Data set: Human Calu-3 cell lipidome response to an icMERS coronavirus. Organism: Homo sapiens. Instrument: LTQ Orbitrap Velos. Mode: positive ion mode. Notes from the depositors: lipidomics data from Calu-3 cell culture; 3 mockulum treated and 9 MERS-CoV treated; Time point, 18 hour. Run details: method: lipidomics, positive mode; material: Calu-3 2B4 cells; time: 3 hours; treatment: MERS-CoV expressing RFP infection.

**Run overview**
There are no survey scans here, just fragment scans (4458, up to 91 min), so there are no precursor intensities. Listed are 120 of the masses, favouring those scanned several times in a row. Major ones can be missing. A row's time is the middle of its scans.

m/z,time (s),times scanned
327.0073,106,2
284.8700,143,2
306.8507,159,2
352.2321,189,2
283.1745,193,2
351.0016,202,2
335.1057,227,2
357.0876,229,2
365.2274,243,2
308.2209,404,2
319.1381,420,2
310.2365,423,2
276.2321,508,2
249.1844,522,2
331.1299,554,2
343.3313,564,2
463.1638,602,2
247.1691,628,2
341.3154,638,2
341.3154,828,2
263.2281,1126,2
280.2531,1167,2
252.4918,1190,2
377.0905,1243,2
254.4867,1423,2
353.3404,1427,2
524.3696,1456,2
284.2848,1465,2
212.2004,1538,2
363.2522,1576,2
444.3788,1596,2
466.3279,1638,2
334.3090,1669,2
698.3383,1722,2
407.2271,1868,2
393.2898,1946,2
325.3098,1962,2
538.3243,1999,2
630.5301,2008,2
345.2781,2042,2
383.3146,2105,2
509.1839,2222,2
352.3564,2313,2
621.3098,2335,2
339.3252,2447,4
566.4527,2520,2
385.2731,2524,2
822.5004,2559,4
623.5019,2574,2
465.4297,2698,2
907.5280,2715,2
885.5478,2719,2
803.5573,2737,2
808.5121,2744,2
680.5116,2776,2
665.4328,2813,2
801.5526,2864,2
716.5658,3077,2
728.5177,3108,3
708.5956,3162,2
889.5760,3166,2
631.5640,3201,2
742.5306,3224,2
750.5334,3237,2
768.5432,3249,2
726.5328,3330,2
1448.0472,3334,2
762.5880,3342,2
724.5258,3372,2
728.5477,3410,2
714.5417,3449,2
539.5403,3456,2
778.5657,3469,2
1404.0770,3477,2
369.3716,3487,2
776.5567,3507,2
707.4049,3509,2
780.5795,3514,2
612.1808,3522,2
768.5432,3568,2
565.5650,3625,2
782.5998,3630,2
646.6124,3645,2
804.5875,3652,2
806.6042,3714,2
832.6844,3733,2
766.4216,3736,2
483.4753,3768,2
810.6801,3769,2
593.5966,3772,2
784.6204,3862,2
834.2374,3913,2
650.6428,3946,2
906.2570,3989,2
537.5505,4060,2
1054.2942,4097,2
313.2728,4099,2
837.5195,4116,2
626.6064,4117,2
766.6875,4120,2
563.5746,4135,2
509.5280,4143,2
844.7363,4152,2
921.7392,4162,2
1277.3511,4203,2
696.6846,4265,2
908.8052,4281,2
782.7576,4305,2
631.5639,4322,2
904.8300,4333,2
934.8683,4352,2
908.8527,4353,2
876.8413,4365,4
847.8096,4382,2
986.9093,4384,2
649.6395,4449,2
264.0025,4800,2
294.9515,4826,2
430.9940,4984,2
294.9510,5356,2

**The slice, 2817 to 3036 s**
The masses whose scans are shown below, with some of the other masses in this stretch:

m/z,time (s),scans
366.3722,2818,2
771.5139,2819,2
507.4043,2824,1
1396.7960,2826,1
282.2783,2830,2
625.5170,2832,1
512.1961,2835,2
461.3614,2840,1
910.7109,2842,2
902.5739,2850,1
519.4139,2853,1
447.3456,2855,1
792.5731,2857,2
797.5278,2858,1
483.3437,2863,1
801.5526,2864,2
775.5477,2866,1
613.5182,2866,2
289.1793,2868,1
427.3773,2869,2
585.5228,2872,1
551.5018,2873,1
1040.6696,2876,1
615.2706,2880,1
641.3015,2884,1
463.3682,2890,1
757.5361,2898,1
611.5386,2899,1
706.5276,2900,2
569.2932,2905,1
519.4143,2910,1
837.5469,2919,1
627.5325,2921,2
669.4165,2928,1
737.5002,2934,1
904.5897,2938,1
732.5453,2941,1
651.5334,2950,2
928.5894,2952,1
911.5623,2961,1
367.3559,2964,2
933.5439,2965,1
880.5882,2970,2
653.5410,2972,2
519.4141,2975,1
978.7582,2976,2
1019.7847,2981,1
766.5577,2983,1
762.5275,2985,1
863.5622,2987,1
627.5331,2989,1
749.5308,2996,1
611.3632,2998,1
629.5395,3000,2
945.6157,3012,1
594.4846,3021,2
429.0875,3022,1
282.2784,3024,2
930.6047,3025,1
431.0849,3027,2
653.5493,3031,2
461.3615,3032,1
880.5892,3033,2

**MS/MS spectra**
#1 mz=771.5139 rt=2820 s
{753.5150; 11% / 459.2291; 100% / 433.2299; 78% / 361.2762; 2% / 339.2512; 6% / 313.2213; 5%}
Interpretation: Ion formula probably C40H77NaO10P+. A better scan would help confirm this.

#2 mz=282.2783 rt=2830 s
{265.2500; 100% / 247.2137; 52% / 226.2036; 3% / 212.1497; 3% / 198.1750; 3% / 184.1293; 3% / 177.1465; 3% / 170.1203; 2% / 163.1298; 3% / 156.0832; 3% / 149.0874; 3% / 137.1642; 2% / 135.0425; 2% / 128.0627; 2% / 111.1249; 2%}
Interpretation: Ion formula probably C18H36NO+.

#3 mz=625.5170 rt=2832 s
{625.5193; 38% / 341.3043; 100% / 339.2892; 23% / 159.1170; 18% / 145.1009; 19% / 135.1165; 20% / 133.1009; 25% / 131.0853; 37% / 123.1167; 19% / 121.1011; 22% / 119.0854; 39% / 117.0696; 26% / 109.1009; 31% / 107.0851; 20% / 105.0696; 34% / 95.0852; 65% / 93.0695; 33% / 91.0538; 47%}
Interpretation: Ion formula probably C41H69O4+.
Peak assignments:
  625.5193 C41H69O4+ precursor
  341.3043 C21H41O3+
  339.2892 C21H39O3+
  159.1170 C12H15+
  145.1009 C11H13+
  135.1165 C10H15+
  133.1009 C10H13+
  131.0853 C10H11+
  123.1167 C9H15+
  121.1011 C9H13+
  119.0854 C9H11+
  117.0696 C9H9+
  109.1009 C8H13+
  107.0851 C8H11+
  105.0696 C8H9+
  95.0852 C7H11+
  93.0695 C7H9+
  91.0538 C7H7+

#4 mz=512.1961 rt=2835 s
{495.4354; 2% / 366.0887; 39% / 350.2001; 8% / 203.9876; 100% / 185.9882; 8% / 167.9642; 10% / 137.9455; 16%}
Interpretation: The ion is C20H34NO14+. A better scan would help confirm this. Some main peaks are unassigned, so the spectrum may be mixed.

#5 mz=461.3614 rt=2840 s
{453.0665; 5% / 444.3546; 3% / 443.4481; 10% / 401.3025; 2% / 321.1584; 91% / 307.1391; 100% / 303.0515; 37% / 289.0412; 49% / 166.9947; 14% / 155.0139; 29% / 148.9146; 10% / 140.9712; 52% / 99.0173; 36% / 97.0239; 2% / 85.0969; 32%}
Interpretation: Ion formula probably C29H49O4+. A better scan would help confirm this. Some main peaks are unassigned, so the spectrum may be mixed.

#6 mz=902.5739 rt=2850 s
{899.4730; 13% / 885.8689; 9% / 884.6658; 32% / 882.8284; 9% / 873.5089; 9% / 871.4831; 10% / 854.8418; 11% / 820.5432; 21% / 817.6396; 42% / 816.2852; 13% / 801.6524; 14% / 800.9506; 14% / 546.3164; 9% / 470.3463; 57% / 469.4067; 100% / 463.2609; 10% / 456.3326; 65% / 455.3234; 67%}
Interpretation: Ion formula probably C47H85NO13P+. A better scan would help confirm this.

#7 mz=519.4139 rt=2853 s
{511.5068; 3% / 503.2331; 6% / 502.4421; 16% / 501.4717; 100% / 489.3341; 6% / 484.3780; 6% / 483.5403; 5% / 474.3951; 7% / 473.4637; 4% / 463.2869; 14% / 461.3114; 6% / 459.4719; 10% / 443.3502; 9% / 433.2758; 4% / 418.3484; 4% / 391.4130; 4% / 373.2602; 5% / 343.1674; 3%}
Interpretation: Ion formula probably C31H55N2O4+. A better scan would help confirm this. Some main peaks are unassigned, so the spectrum may be mixed.

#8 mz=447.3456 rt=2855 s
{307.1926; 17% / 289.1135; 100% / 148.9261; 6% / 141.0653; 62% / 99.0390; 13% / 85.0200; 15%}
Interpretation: Ion formula probably C28H47O4+. Some main peaks are unassigned, so the spectrum may be mixed.

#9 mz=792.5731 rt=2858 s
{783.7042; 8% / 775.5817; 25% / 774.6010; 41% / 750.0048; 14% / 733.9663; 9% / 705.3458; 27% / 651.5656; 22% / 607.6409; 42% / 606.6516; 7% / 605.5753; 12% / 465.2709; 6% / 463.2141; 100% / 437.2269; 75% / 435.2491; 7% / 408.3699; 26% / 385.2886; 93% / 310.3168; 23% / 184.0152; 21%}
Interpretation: Ion formula probably C42H83NO10P+.

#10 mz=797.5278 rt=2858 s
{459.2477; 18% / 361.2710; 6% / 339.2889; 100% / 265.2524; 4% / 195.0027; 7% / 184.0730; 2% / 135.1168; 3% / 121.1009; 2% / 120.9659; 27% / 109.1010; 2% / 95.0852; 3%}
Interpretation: Ion formula probably C42H79NaO10P+.
Peak assignments:
  459.2477 C21H41NaO7P+
  361.2710 C21H38NaO3+
  339.2889 C21H39O3+
  195.0027 C3H9NaO6P+

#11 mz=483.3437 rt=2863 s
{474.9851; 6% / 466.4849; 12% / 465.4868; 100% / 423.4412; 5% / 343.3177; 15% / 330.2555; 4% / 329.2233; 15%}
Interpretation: The ion is C29H48NaO4+. A better scan would help confirm this.

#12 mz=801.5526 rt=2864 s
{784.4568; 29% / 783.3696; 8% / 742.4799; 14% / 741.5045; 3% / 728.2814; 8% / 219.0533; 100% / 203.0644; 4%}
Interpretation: Ion formula probably C48H73N4O6+. This ion alone may not settle the call.

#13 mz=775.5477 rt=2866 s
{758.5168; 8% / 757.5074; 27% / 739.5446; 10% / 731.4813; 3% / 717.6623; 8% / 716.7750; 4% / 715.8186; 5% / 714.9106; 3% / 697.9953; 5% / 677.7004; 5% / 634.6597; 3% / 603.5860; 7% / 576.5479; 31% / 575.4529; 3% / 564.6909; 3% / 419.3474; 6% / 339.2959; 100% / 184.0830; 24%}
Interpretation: Ion formula probably C42H80O10P+. Some main peaks are unassigned, so the spectrum may be mixed.

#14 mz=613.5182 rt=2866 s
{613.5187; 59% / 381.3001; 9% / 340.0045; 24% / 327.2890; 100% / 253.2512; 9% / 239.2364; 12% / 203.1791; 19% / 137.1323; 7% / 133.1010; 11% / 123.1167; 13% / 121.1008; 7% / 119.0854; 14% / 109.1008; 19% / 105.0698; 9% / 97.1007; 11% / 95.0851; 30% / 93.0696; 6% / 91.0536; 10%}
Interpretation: Ion formula probably C40H69O4+.
Peak assignments:
  613.5187 C40H69O4+ precursor
  381.3001 C23H41O4+
  327.2890 C20H39O3+
  253.2512 C17H33O+
  239.2364 C16H31O+
  203.1791 C15H23+
  137.1323 C10H17+
  133.1010 C10H13+
  123.1167 C9H15+
  121.1008 C9H13+
  119.0854 C9H11+
  109.1008 C8H13+
  105.0698 C8H9+
  97.1007 C7H13+
  95.0851 C7H11+
  93.0696 C7H9+
  91.0536 C7H7+

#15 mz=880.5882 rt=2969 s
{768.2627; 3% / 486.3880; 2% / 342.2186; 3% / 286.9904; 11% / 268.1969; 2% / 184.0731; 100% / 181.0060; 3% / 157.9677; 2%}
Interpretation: Ion formula probably C45H87NO13P+. Estimated probability 0.59.
Peak assignments:
  286.9904 C9H5NO10+•
  184.0731 C5H15NO4P+

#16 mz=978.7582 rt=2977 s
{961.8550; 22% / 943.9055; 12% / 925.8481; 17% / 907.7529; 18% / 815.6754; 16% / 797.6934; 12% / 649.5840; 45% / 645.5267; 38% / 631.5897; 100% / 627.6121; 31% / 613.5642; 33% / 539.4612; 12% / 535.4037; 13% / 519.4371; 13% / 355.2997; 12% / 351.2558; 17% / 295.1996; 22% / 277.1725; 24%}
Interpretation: Ion formula probably C57H104NO11+. Estimated probability 0.75. Likely class: Glycerolipids. A better scan would help confirm this.
Peak assignments:
  815.6754 C51H91O7+
  645.5267 C37H73O8+
  631.5897 C41H77NO3+•
  355.2997 C25H39O+
  351.2558 C24H33NO+•

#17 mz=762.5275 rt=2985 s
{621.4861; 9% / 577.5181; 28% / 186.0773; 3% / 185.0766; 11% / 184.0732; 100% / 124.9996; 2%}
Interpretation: Likely formula C40H76NO10P ([M+H]+, ion C40H77NO10P+). Estimated probability 0.98. Likely class: Glycerophospholipids.
Peak assignments:
  621.4861 C34H70O7P+
  577.5181 C37H69O4+
  184.0732 C5H15NO4P+

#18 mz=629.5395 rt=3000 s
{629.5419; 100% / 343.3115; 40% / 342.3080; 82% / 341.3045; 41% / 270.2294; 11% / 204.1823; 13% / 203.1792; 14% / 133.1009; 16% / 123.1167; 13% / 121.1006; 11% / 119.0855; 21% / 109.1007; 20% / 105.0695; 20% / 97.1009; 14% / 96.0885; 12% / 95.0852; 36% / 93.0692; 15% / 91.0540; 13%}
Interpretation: Small ions: 133.1009 C10H13+, 123.1167 C9H15+, 121.1006 C9H13+, 119.0855 C9H11+, 109.1007 C8H13+, 105.0695 C8H9+, 97.1009 C7H13+, 95.0852 C7H11+, 93.0692 C7H9+, 91.0540 C7H7+.

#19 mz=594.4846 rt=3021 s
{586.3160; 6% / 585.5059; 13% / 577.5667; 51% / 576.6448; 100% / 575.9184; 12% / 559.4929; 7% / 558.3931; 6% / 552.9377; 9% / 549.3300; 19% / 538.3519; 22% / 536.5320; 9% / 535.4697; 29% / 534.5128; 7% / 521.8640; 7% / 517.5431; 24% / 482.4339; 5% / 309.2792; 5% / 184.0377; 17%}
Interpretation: The ion is C32H69NO6P+. A better scan would help confirm this.

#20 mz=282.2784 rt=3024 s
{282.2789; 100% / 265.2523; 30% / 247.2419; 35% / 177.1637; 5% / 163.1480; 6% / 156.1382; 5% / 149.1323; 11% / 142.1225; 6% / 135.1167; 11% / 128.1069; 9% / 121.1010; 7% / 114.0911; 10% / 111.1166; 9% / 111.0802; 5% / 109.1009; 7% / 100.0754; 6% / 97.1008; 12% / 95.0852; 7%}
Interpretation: A weak lead: FA 18:1 amide, C18H35NO, [M+H]+. Estimated probability 0.61.
Peak assignments:
  282.2789 C18H36NO+ precursor
  265.2523 C18H33O+
  247.2419 C18H31+
  156.1382 C9H18NO+
  149.1323 C11H17+
  142.1225 C8H16NO+
  135.1167 C10H15+
  128.1069 C7H14NO+
  121.1010 C9H13+
  114.0911 C6H12NO+
  111.1166 C8H15+
  111.0802 C7H11O+
  109.1009 C8H13+
  100.0754 C5H10NO+
  97.1008 C7H13+
  95.0852 C7H11+

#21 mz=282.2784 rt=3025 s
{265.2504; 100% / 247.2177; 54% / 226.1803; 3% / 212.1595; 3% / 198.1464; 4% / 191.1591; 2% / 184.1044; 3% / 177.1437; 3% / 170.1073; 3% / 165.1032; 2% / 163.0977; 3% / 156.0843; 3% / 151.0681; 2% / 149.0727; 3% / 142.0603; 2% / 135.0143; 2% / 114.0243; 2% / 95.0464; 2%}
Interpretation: Ion formula probably C18H36NO+.

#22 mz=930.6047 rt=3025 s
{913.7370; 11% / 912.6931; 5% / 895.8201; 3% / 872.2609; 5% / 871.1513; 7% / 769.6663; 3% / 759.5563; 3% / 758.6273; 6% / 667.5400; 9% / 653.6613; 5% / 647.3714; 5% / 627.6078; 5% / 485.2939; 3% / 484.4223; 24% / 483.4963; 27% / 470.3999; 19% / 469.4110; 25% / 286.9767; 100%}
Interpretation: Ion formula probably C49H89NO13P+. A better scan would help confirm this.

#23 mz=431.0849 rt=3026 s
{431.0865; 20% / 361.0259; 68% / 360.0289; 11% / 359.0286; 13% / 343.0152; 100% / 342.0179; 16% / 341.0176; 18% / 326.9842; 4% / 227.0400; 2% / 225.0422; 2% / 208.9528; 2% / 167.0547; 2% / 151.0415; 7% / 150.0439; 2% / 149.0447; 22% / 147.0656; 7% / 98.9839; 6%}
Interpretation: Likely metal adduct ion. Estimated probability 0.54.

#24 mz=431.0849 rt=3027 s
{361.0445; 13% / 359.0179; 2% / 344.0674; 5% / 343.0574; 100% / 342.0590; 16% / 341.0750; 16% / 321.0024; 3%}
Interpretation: No annotation.

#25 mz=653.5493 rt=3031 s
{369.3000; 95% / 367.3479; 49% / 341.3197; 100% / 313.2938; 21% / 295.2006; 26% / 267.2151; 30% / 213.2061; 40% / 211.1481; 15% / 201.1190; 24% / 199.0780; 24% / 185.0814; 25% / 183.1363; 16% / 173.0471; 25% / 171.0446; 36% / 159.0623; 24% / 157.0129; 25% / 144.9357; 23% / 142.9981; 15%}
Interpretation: The ion is C43H73O4+. A better scan would help confirm this.

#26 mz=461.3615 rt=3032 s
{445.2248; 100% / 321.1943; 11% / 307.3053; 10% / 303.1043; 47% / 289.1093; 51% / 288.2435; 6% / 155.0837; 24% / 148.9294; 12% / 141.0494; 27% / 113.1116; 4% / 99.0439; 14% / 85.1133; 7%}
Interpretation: Ion formula probably C29H49O4+. A better scan would help confirm this. Some main peaks are unassigned, so the spectrum may be mixed.

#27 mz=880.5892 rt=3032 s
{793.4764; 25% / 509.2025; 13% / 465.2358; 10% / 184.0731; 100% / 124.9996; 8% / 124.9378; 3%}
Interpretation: Ion formula probably C45H87NO13P+. A better scan would help confirm this. Estimated probability 0.70.
Peak assignments:
  509.2025 C21H36NO11P+•
  465.2358 C24H35NO8+•
  184.0731 C5H15NO4P+
  124.9996 C2H6O4P+

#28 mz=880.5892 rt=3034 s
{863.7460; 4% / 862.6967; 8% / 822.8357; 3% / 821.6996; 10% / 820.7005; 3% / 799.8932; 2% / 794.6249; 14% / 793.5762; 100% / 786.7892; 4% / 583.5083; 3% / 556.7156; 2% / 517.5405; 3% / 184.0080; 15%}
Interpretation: Ion formula probably C45H87NO13P+. A better scan would help confirm this.

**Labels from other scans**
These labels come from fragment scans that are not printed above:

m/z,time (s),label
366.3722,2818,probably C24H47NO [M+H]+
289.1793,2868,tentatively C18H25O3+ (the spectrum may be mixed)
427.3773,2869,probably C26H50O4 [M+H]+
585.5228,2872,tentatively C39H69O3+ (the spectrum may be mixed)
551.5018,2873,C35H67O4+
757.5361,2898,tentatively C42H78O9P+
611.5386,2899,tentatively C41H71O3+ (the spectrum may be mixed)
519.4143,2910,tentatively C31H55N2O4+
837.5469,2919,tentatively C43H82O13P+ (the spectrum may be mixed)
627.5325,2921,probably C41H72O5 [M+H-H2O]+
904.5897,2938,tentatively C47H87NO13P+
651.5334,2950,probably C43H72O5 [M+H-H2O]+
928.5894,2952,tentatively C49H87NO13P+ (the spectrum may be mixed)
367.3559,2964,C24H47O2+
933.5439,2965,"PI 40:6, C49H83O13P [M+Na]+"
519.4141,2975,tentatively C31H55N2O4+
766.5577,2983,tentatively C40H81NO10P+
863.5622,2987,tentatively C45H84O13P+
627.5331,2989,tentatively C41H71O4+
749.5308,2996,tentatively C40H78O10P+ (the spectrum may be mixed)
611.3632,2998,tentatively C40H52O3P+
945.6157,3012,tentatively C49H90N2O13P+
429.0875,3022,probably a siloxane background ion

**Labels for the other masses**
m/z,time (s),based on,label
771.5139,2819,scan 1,tentatively C40H77NaO10P+
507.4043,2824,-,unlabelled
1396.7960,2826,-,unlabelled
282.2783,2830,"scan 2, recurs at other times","tentatively C18H36NO+ (perhaps background, or a peak's tail)"
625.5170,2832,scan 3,tentatively C41H69O4+
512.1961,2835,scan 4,probably C20H34NO14+ (the spectrum may be mixed)
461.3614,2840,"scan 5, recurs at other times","tentatively C29H49O4+ (the spectrum may be mixed) (perhaps background, or a peak's tail)"
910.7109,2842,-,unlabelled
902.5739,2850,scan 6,tentatively C47H85NO13P+
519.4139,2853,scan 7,tentatively C31H55N2O4+ (the spectrum may be mixed)
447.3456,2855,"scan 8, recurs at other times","tentatively C28H47O4+ (the spectrum may be mixed) (perhaps background, or a peak's tail)"
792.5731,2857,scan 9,tentatively C42H83NO10P+
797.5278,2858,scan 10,tentatively C42H79NaO10P+
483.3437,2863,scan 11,probably C29H48NaO4+
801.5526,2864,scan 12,tentatively C48H73N4O6+
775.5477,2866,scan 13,tentatively C42H80O10P+ (the spectrum may be mixed)
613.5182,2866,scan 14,tentatively C40H69O4+
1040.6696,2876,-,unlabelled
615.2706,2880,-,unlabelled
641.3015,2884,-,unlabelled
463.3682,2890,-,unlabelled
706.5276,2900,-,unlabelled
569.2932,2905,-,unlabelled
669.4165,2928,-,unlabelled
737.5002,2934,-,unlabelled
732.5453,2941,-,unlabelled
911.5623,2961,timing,probably [M+H]+ of the molecule that gives 933.5439 (PI 40:6)
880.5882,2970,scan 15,tentatively C45H87NO13P+
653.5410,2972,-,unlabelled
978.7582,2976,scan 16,tentatively C57H104NO11+
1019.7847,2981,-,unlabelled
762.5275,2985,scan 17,probably C40H76NO10P [M+H]+
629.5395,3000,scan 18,unlabelled
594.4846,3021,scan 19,probably C32H69NO6P+
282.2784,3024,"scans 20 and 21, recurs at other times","tentatively FA 18:1 amide, C18H35NO [M+H]+, usually a lab contaminant (perhaps background, or a peak's tail)"
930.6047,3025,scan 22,tentatively C49H89NO13P+
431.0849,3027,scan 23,probably a metal adduct ion
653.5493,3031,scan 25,probably C43H73O4+
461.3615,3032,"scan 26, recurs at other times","tentatively C29H49O4+ (the spectrum may be mixed) (perhaps background, or a peak's tail)"
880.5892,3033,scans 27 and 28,tentatively C45H87NO13P+

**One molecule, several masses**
- At 2965 s, 2 masses probably come from one molecule, PI 40:6 (C49H83O13P): 933.5439 [M+Na]+ and 911.5623 [M+H]+.